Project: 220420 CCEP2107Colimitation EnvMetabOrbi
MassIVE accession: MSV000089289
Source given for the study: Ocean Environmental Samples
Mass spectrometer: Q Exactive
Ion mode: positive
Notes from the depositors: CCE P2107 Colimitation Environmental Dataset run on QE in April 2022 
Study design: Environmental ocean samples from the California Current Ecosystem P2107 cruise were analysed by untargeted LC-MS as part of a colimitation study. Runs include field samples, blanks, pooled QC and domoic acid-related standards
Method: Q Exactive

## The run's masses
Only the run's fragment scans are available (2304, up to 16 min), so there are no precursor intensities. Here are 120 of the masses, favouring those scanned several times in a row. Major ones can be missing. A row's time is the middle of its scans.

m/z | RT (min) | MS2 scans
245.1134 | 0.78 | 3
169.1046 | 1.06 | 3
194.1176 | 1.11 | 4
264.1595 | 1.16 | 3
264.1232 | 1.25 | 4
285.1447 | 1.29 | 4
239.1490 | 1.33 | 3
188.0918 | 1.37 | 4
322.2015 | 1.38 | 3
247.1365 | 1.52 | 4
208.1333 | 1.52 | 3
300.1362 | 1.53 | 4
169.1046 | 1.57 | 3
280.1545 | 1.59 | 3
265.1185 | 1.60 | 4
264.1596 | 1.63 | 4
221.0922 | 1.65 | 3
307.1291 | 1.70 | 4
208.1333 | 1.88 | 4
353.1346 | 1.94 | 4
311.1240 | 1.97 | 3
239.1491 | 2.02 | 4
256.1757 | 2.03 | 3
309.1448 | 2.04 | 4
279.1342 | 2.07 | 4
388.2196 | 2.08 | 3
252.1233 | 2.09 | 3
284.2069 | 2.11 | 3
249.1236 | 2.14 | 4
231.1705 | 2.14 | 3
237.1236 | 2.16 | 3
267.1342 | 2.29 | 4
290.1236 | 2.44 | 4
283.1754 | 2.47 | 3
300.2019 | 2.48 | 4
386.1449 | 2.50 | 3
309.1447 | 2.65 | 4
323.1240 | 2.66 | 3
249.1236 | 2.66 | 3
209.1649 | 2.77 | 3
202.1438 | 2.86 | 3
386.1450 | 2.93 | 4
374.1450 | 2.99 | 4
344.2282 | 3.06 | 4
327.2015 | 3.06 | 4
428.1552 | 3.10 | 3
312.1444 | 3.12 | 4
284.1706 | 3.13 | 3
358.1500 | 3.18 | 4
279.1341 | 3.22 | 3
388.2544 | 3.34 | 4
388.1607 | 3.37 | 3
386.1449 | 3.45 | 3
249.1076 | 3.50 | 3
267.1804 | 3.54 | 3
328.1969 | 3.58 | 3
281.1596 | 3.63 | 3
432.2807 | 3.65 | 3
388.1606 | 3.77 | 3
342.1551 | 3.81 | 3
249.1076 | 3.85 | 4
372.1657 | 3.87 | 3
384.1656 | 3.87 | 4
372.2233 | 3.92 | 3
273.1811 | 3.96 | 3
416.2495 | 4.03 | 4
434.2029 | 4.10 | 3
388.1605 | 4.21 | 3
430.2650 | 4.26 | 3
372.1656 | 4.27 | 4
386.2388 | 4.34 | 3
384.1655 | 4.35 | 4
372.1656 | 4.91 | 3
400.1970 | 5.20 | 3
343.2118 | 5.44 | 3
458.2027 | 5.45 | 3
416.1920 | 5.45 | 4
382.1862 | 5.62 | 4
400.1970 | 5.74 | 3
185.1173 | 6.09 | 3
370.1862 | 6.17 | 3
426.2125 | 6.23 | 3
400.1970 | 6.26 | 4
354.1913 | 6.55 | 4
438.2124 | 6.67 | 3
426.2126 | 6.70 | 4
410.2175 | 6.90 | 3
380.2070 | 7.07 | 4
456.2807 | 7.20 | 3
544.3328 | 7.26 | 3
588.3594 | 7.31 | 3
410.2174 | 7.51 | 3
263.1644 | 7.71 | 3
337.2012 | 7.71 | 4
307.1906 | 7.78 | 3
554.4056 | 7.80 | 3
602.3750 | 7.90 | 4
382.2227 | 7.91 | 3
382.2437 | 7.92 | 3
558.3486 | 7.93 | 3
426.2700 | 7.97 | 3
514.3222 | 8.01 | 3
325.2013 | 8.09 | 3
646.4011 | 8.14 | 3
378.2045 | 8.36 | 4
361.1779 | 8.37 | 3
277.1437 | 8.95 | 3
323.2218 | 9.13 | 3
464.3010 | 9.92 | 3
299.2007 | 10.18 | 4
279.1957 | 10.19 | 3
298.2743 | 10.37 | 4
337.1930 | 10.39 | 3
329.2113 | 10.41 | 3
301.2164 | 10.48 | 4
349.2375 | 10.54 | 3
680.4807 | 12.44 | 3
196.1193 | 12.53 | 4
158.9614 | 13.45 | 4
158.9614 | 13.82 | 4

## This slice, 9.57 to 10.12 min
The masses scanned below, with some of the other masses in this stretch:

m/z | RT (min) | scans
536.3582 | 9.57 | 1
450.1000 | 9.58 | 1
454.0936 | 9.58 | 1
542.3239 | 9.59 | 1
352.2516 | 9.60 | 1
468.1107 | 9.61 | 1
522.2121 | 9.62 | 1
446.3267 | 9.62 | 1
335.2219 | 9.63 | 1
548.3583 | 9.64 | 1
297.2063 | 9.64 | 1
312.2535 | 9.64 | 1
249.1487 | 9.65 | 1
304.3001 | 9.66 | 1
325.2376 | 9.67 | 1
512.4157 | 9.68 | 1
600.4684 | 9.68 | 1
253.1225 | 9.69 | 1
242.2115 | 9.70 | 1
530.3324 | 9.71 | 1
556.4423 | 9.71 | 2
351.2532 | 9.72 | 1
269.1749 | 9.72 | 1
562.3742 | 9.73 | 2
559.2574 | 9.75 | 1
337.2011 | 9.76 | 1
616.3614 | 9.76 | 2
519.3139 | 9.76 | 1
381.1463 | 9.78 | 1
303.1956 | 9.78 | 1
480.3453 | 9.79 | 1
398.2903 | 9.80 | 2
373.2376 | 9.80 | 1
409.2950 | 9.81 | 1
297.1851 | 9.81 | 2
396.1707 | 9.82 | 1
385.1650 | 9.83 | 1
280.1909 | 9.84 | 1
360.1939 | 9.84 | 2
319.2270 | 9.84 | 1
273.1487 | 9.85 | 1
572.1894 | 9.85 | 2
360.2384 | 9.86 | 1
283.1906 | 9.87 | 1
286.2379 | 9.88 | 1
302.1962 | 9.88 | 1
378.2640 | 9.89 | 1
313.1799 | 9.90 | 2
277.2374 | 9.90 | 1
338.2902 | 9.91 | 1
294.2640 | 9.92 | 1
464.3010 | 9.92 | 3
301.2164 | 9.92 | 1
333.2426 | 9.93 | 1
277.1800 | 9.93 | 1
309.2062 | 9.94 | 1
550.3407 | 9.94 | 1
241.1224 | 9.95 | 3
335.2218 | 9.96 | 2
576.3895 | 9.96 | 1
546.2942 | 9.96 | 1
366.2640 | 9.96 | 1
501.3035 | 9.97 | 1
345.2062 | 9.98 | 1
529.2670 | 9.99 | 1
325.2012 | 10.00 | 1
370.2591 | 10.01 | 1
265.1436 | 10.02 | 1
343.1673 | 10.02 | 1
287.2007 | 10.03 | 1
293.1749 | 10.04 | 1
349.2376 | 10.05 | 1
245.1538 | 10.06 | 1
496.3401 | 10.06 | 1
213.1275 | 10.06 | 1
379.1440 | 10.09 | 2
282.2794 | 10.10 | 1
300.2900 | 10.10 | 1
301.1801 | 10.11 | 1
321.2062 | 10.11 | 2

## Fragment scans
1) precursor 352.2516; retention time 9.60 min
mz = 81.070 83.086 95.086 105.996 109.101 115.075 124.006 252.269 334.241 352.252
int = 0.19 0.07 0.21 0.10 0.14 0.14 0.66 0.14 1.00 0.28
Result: Likely formula C17H37NO4S ([M+H]+, ion C17H38NO4S+). Likely class: Organic sulfonic acids and derivatives.
Annotated peaks: 352.252 precursor | 334.241 C17H36NO3S+ loss of H2O | 252.269 C17H34N+ | 124.006 C2H6NO3S+ | 115.075 C6H11O2+ | 109.101 C8H13+ | 105.996 C2H4NO2S+ | 95.086 C7H11+ | 83.086 C6H11+ | 81.070 C6H9+

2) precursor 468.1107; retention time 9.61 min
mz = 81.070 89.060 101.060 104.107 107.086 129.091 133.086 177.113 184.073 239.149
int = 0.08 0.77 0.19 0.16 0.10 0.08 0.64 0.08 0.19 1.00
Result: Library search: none. Tentative formulas, best first: C16H26N3O9S2+ 0.76. If C16H26N3O9S2+: assigned product ions: 239.149 C10H23O6+, 177.113 C8H17O4+, 133.086 C6H13O3+, 129.091 C7H13O2+, 107.086 C8H11+, 104.107 C5H14NO+, 101.060 C5H9O2+, 89.060 C4H9O2+, 81.070 C6H9+.

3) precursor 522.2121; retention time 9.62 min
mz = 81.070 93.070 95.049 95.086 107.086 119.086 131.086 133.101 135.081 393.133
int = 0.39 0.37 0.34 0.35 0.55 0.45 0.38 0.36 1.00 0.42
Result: Tentative composition C29H32NO8+.
Annotated peaks: 393.133 C23H21O6+ loss of C6H11NO2 | 135.081 C9H11O+ | 133.101 C10H13+ | 131.086 C10H11+ | 119.086 C9H11+ | 107.086 C8H11+ | 95.086 C7H11+ | 95.049 C6H7O+ | 93.070 C7H9+ | 81.070 C6H9+

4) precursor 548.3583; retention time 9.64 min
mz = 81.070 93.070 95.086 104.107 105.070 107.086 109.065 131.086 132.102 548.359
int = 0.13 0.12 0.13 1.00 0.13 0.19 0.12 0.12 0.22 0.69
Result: Tentative composition C31H50NO7+. This ion alone may not settle the call.
Annotated peaks: 548.359 precursor | 132.102 C6H14NO2+ | 131.086 C10H11+ | 109.065 C7H9O+ | 107.086 C8H11+ | 105.070 C8H9+ | 104.107 C5H14NO+ | 95.086 C7H11+ | 93.070 C7H9+ | 81.070 C6H9+

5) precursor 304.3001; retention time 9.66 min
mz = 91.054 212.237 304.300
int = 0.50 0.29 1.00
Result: Benzododecinium, CCCCCCCCCCCC[N+](C)(C)Cc1ccccc1 or a close isomer (C21H38N, [M]+). Likely class: Benzene and substituted derivatives.
Annotated peaks: 304.300 precursor | 212.237 C14H30N+ loss of C7H8 | 91.054 C7H7+

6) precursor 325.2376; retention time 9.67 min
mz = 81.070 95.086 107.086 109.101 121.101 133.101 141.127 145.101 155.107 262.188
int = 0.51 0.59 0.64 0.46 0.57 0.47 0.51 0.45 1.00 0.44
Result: Likely formula C19H32O4 ([M+H]+, ion C19H33O4+).
Annotated peaks: 155.107 C9H15O2+ loss of C10H18O2 | 145.101 C11H13+ | 141.127 C9H17O+ loss of C10H16O3 | 133.101 C10H13+ loss of C9H20O4 | 121.101 C9H13+ | 109.101 C8H13+ | 107.086 C8H11+ | 95.086 C7H11+ | 81.070 C6H9+

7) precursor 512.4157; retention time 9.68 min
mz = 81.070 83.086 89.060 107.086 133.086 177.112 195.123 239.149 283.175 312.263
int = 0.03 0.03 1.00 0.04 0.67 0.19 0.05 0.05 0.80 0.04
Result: Likely formula C26H54O8 ([M+NH4]+, ion C26H58NO8+).
Annotated peaks: 283.175 C12H27O7+ | 239.149 C10H23O6+ | 195.123 C8H19O5+ | 177.112 C8H17O4+ | 133.086 C6H13O3+ | 107.086 C8H11+ | 89.060 C4H9O2+
Structure candidates for C26H54O8 [M+NH4]+, most likely first: 5% CCCCCCCCCCCCC(O)COCCOCCOCCOCCOCCOCCO | 5% Dodecylheptaglycol, CCCCCCCCCCCCOCCOCCOCCOCCOCCOCCOCCO | 90% not listed

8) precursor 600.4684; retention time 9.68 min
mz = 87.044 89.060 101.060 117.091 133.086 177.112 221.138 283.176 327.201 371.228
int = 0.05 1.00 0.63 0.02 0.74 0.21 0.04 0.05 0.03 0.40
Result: Polidocanol, CCCCCCCCCCCCOCCOCCOCCOCCOCCOCCOCCOCCOCCO or a close isomer (C30H62O10, [M+NH4]+). Likely class: Organooxygen compounds.
Annotated peaks: 371.228 C16H35O9+ | 283.176 C12H27O7+ | 177.112 C8H17O4+ | 133.086 C6H13O3+ | 101.060 C5H9O2+ | 89.060 C4H9O2+ | 87.044 C4H7O2+
Structure candidates for C30H62O10 [M+NH4]+, most likely first: 41% Polidocanol, CCCCCCCCCCCCOCCOCCOCCOCCOCCOCCOCCOCCOCCO | 59% not listed

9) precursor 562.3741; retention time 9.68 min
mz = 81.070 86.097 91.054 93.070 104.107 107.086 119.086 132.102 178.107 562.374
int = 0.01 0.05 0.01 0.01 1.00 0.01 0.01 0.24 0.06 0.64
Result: Tentative composition C32H52NO7+. Likely class: Glycerolipids.
Annotated peaks: 562.374 precursor | 178.107 C7H16NO4+ | 132.102 C6H14NO2+ | 104.107 C5H14NO+ | 86.097 C5H12N+

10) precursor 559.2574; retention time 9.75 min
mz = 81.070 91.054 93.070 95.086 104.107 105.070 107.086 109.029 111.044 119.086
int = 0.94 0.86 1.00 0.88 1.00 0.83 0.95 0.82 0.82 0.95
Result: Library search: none. No formula scored well. Small ions: 119.086 C9H11+, 111.044 C6H7O2+, 109.029 C6H5O2+, 107.086 C8H11+, 105.070 C8H9+, 104.107 C5H14NO+, 95.086 C7H11+, 93.070 C7H9+, 91.054 C7H7+, 81.070 C6H9+. Possible markers: 104.107 (choline), 91.054 (benzyl or tropylium).

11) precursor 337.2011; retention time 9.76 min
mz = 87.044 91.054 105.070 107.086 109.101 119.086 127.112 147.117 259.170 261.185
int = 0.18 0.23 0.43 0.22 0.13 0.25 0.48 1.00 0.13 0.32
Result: Likely formula C19H28O5 ([M+H]+, ion C19H29O5+).
Annotated peaks: 261.185 C17H25O2+ loss of C2H4O3 | 259.170 C17H23O2+ loss of C2H6O3 | 147.117 C11H15+ loss of C8H14O5 | 127.112 C8H15O+ | 119.086 C9H11+ | 109.101 C8H13+ | 107.086 C8H11+ | 105.070 C8H9+ | 91.054 C7H7+ | 87.044 C4H7O2+

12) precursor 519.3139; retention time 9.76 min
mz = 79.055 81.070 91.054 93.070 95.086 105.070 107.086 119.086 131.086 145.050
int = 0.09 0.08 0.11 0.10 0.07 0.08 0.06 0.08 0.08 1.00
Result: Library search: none. Tentative formulas, best first: C30H47O5S+ 0.76. If right, neutral C30H46O5S, [M+H]+. If C30H47O5S+: fragments: 145.050 C6H9O4+, 131.086 C10H11+, 119.086 C9H11+, 107.086 C8H11+, 105.070 C8H9+, 95.086 C7H11+, 93.070 C7H9+, 91.054 C7H7+, 81.070 C6H9+, 79.055 C6H7+.

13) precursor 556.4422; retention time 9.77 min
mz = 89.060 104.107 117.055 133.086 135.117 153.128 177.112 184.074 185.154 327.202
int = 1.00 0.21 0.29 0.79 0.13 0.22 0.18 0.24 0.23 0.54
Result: Tentative composition C28H62NO9+. Likely class: Organooxygen compounds.
Annotated peaks: 327.202 C14H31O8+ | 185.154 C11H21O2+ | 177.112 C8H17O4+ | 153.128 C10H17O+ | 135.117 C10H15+ | 133.086 C6H13O3+ | 117.055 C5H9O3+ | 89.060 C4H9O2+

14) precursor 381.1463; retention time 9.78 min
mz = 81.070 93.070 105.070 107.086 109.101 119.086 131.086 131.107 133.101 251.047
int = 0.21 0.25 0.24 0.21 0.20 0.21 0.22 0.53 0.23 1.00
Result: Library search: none. Tentative formulas, best first: C19H26O6P+ 0.28. Small ions: 133.101 C10H13+, 131.107 C7H15O2+, 131.086 C10H11+, 119.086 C9H11+, 109.101 C8H13+, 107.086 C8H11+, 105.070 C8H9+, 93.070 C7H9+, 81.070 C6H9+.

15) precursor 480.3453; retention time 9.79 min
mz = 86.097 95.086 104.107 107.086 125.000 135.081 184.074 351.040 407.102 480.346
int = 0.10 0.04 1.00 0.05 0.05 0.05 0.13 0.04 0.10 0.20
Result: Likely the lipid LPC O-16:1 (C24H50NO6P, [M+H]+).
Annotated peaks: 480.346 precursor | 184.074 C5H15NO4P+ | 135.081 C9H11O+ | 125.000 C2H6O4P+ | 107.086 C8H11+ | 104.107 C5H14NO+ | 86.097 C5H12N+

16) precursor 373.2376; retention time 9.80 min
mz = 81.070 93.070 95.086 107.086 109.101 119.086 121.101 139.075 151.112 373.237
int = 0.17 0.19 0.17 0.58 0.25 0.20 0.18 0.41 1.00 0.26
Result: Likely formula C23H32O4 ([M+H]+, ion C23H33O4+).
Annotated peaks: 373.237 precursor | 151.112 C10H15O+ | 139.075 C8H11O2+ | 121.101 C9H13+ | 119.086 C9H11+ | 109.101 C8H13+ | 107.086 C8H11+ | 95.086 C7H11+ | 93.070 C7H9+ | 81.070 C6H9+
Structure candidates for C23H32O4 [M+H]+, most likely first: 45% Prorenoate, CC12CCC(=O)C=C1C1CC1C1C2CCC2(C)C1CCC2(O)CCC(=O)O | 3% CC(=O)C12OC1CC1C3CC=C4C(CCC(O)C4(C)C)C3(C)C(=O)CC12C | 52% not listed

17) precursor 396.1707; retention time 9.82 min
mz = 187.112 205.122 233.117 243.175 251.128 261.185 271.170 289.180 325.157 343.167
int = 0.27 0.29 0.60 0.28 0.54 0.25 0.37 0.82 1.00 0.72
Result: Tentative composition C18H32Cl2NO4+.
Annotated peaks: 261.185 C17H25O2+ | 243.175 C17H23O+ | 205.122 C13H17O2+ | 187.112 C13H15O+

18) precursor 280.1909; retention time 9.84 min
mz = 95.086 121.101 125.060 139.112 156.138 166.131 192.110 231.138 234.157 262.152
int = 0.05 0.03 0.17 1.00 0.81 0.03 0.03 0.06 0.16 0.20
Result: The ion is C16H26NO3+.
Annotated peaks: 231.138 C15H19O2+ | 156.138 C9H18NO+ loss of C7H8O2 | 139.112 C9H15O+ loss of C7H11NO2 | 125.060 C7H9O2+ loss of C9H17NO | 95.086 C7H11+ loss of C9H15NO3

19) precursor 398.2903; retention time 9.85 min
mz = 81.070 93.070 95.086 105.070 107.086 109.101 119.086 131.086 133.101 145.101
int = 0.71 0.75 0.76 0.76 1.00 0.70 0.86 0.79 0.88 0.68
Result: Likely formula C22H36O5 ([M+NH4]+, ion C22H40NO5+).
Annotated peaks: 145.101 C11H13+ | 133.101 C10H13+ | 131.086 C10H11+ | 119.086 C9H11+ | 109.101 C8H13+ | 107.086 C8H11+ | 105.070 C8H9+ | 95.086 C7H11+ | 93.070 C7H9+ | 81.070 C6H9+

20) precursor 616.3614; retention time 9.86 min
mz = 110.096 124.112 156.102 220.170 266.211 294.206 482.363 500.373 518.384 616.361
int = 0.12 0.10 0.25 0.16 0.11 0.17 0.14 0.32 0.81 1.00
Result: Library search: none. Tentative formulas, best first: C33H55KNO7+ 0.23. Neutral losses: H3PO4 to 518.384. Small ions: 156.102 C8H14NO2+, 124.112 C8H14N+, 110.096 C7H12N+.

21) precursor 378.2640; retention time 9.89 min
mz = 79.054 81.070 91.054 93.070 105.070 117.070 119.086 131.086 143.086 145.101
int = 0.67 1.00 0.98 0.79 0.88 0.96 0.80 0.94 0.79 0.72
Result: The ion is C22H36NO4+.
Annotated peaks: 145.101 C11H13+ | 143.086 C11H11+ | 131.086 C10H11+ | 119.086 C9H11+ | 117.070 C9H9+ | 105.070 C8H9+ | 93.070 C7H9+ | 91.054 C7H7+ | 81.070 C6H9+ | 79.054 C6H7+

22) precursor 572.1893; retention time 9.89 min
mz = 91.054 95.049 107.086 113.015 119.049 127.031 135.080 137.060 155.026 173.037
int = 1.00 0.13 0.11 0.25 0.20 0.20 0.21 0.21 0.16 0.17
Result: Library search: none. Tentative formulas, best first: C25H35NO12P+ 0.30. Small ions: 137.060 C8H9O2+, 135.080 C9H11O+, 107.086 C8H11+, 95.049 C6H7O+, 91.054 C7H7+. Possible markers: 91.054 (benzyl or tropylium).

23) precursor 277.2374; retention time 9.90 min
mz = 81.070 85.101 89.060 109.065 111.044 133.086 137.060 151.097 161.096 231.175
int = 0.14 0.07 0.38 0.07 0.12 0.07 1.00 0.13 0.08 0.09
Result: Likely formula C15H32O4 ([M+H]+, ion C15H33O4+).

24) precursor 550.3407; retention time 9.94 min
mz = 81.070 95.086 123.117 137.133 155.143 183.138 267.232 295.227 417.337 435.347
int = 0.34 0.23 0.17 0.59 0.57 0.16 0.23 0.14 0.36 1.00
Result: Likely formula C27H48O8S ([M+NH4]+, ion C27H52NO8S+).
Annotated peaks: 295.227 C18H31O3+ | 267.232 C17H31O2+ | 183.138 C11H19O2+ | 155.143 C10H19O+ | 137.133 C10H17+ | 123.117 C9H15+ | 95.086 C7H11+ | 81.070 C6H9+

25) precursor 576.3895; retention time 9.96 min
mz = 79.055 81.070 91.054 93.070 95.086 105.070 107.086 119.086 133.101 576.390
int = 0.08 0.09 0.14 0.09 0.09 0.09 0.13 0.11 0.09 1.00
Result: Tentative composition C33H54NO7+.
Annotated peaks: 576.390 precursor | 133.101 C10H13+ | 119.086 C9H11+ | 107.086 C8H11+ | 105.070 C8H9+ | 95.086 C7H11+ | 93.070 C7H9+ | 91.054 C7H7+ | 81.070 C6H9+ | 79.055 C6H7+

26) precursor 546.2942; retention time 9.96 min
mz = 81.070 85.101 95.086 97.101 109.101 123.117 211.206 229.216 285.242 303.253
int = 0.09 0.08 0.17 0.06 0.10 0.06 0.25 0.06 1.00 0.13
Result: A weak lead: SQMG 14:0, C23H44O11S, [M+NH4]+.
Annotated peaks: 303.253 C17H35O4+ | 285.242 C17H33O3+ | 229.216 C14H29O2+ | 211.206 C14H27O+ | 123.117 C9H15+ | 109.101 C8H13+ | 97.101 C7H13+ | 95.086 C7H11+ | 85.101 C6H13+ | 81.070 C6H9+

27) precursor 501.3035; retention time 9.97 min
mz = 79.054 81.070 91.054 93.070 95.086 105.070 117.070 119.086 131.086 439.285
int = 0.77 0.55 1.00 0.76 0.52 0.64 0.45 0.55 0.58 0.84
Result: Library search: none. Tentative formulas, best first: C30H45O4S+ 0.38. Small ions: 131.086 C10H11+, 119.086 C9H11+, 117.070 C9H9+, 105.070 C8H9+, 95.086 C7H11+, 93.070 C7H9+, 91.054 C7H7+, 81.070 C6H9+, 79.054 C6H7+. Possible markers: 91.054 (benzyl or tropylium).

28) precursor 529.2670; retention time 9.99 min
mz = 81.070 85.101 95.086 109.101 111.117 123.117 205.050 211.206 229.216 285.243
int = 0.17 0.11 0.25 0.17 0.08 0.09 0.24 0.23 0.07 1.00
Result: Elutes with scan 26, and together they fit one molecule, C23H44O11S, as [M+NH4]+ there and [M+H]+ here. Likely the lipid SQMG 14:0 (C23H44O11S, [M+H]+).
Annotated peaks: 285.243 C17H33O3+ | 229.216 C14H29O2+ | 211.206 C14H27O+ | 205.050 C11H9O4+ | 123.117 C9H15+ | 111.117 C8H15+ | 109.101 C8H13+ | 95.086 C7H11+ | 85.101 C6H13+ | 81.070 C6H9+

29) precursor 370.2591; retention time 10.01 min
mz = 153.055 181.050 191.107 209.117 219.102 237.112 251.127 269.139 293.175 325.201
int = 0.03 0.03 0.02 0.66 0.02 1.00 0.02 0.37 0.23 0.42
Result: Tentative composition C20H36NO5+.
Annotated peaks: 325.201 C18H29O5+ loss of C2H7N | 293.175 C17H25O4+ | 269.139 C14H21O5+ loss of C6H15N | 209.117 C12H17O3+ loss of C8H19NO2

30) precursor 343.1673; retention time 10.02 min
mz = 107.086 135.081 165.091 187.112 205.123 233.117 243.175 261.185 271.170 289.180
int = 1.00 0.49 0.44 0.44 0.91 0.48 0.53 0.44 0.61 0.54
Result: Tentative composition C18H28ClO4+. Possibly formed in the source.
Annotated peaks: 289.180 C18H25O3+ | 271.170 C18H23O2+ | 261.185 C17H25O2+ loss of CH3ClO2 | 243.175 C17H23O+ | 205.123 C13H17O2+ loss of C5H11ClO2 | 187.112 C13H15O+ | 165.091 C10H13O2+ loss of C8H15ClO2 | 135.081 C9H11O+ | 107.086 C8H11+

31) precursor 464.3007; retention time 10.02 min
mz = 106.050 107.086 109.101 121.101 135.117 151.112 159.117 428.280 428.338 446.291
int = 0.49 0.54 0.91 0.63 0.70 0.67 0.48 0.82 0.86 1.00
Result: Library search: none. No formula scored well. Neutral losses: H2O to 446.291, 2 H2O to 428.280. Small ions: 159.117 C12H15+, 151.112 C10H15O+, 135.117 C10H15+, 121.101 C9H13+, 109.101 C8H13+, 107.086 C8H11+, 106.050 C3H8NO3+.

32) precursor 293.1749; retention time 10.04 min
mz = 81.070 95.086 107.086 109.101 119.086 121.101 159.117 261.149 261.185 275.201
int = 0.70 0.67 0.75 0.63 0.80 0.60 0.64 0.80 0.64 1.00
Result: The ion is C17H25O4+.
Annotated peaks: 261.149 C16H21O3+ loss of CH4O | 159.117 C12H15+ loss of C5H10O4 | 121.101 C9H13+ loss of C8H12O4 | 119.086 C9H11+ loss of C8H14O4 | 109.101 C8H13+ loss of C9H12O4 | 107.086 C8H11+ loss of C9H14O4 | 95.086 C7H11+ loss of C10H14O4 | 81.070 C6H9+

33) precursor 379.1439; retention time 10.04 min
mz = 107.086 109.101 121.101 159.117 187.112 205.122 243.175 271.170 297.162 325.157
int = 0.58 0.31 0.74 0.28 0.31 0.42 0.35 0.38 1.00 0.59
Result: Tentative composition C18H29Cl2O4+.
Annotated peaks: 325.157 C18H26ClO3+ | 297.162 C17H26ClO2+ loss of CH3ClO2 | 243.175 C17H23O+ | 205.122 C13H17O2+ | 187.112 C13H15O+ | 159.117 C12H15+ | 121.101 C9H13+ | 109.101 C8H13+ | 107.086 C8H11+

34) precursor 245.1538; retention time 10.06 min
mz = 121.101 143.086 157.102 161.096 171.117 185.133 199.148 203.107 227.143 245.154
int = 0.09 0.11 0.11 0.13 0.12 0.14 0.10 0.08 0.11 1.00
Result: The ion is C16H21O2+.
Annotated peaks: 245.154 precursor | 227.143 C16H19O+ loss of H2O | 203.107 C13H15O2+ loss of C3H6 | 199.148 C15H19+ loss of CH2O2 | 185.133 C14H17+ loss of C2H4O2 | 171.117 C13H15+ loss of C3H6O2 | 161.096 C11H13O+ loss of C5H8O | 157.102 C12H13+ loss of C4H8O2 | 143.086 C11H11+ loss of C5H10O2 | 121.101 C9H13+ loss of C7H8O2

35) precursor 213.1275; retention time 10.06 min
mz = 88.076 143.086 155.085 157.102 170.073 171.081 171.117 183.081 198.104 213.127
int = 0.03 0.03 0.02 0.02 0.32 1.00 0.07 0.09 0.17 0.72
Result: The ion is C15H17O+.
Annotated peaks: 213.127 precursor | 198.104 C14H14O+• | 183.081 C13H11O+ loss of C2H6 | 171.117 C13H15+ loss of C2H2O | 171.081 C12H11O+ loss of C3H6 | 170.073 C12H10O+•

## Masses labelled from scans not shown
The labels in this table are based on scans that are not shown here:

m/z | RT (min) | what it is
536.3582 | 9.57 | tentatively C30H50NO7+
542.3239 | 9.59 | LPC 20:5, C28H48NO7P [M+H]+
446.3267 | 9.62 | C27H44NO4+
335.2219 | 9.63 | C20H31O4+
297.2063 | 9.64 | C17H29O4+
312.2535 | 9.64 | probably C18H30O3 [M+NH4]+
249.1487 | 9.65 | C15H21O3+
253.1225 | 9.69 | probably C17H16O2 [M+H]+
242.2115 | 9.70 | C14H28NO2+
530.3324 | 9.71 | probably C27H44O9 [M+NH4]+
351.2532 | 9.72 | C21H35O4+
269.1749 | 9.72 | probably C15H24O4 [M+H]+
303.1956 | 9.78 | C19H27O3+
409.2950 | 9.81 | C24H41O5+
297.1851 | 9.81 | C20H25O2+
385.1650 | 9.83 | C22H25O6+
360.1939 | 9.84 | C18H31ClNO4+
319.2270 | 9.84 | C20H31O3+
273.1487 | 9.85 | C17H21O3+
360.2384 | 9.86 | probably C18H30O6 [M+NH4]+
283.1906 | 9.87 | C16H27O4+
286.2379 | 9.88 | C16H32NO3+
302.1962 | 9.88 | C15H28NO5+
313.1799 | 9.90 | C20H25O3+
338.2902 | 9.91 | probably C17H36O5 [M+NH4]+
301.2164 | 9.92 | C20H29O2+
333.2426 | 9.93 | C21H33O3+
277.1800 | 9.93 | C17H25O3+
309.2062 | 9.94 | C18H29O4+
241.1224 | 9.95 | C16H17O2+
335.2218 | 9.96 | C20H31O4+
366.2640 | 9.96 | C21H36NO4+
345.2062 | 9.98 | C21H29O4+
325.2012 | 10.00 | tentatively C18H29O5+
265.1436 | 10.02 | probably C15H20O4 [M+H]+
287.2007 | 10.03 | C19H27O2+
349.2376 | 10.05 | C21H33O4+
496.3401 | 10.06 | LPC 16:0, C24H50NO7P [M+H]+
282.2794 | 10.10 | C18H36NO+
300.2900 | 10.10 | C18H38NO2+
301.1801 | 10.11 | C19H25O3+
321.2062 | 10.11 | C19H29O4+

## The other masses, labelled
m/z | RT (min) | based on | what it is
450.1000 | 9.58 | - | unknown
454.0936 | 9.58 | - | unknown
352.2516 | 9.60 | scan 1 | probably C17H37NO4S [M+H]+
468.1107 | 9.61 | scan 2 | unknown
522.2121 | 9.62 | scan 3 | tentatively C29H32NO8+
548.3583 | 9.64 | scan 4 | tentatively C31H50NO7+
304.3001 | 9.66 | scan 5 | Benzododecinium or an isomer, C21H38N [M]+, usually a lab contaminant
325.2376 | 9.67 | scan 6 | probably C19H32O4 [M+H]+
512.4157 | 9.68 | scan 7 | probably C26H54O8 [M+NH4]+
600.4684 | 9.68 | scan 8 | Polidocanol or an isomer, C30H62O10 [M+NH4]+, usually a lab contaminant
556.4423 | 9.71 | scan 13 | tentatively C28H62NO9+
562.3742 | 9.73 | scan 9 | tentatively C32H52NO7+
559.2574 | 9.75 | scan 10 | unknown
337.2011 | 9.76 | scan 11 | probably C19H28O5 [M+H]+
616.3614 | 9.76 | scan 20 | unknown
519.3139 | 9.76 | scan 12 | unknown
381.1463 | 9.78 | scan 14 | unknown
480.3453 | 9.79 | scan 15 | likely LPC O-16:1, C24H50NO6P [M+H]+
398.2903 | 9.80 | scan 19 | probably C22H36O5 [M+NH4]+
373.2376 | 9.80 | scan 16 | probably C23H32O4 [M+H]+
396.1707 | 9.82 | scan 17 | tentatively C18H32Cl2NO4+
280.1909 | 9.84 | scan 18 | C16H26NO3+
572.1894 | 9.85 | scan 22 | unknown
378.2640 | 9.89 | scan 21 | C22H36NO4+
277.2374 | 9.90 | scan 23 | probably C15H32O4 [M+H]+
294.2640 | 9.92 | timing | probably [M+NH4]+ of the molecule that gives 277.2374 (C15H32O4)
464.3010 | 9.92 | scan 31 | unknown
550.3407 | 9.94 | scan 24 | probably C27H48O8S [M+NH4]+
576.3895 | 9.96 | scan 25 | tentatively C33H54NO7+
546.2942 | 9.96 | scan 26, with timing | probably [M+NH4]+ of the molecule that gives 529.2670 (likely SQMG 14:0)
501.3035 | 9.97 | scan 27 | unknown
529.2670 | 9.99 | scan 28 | likely SQMG 14:0, C23H44O11S [M+H]+
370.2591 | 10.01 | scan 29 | tentatively C20H36NO5+
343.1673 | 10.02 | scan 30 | tentatively C18H28ClO4+
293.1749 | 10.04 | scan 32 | C17H25O4+
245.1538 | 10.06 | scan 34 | C16H21O2+
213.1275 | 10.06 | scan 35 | C15H17O+
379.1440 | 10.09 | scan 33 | tentatively C18H29Cl2O4+

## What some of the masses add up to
- At 9.90 min, 2 masses probably come from one molecule, C15H32O4: 277.2374 [M+H]+ and 294.2640 [M+NH4]+.
- At 9.99 min, 2 masses probably come from one molecule, likely SQMG 14:0 (C23H44O11S): 529.2670 [M+H]+ and 546.2942 [M+NH4]+.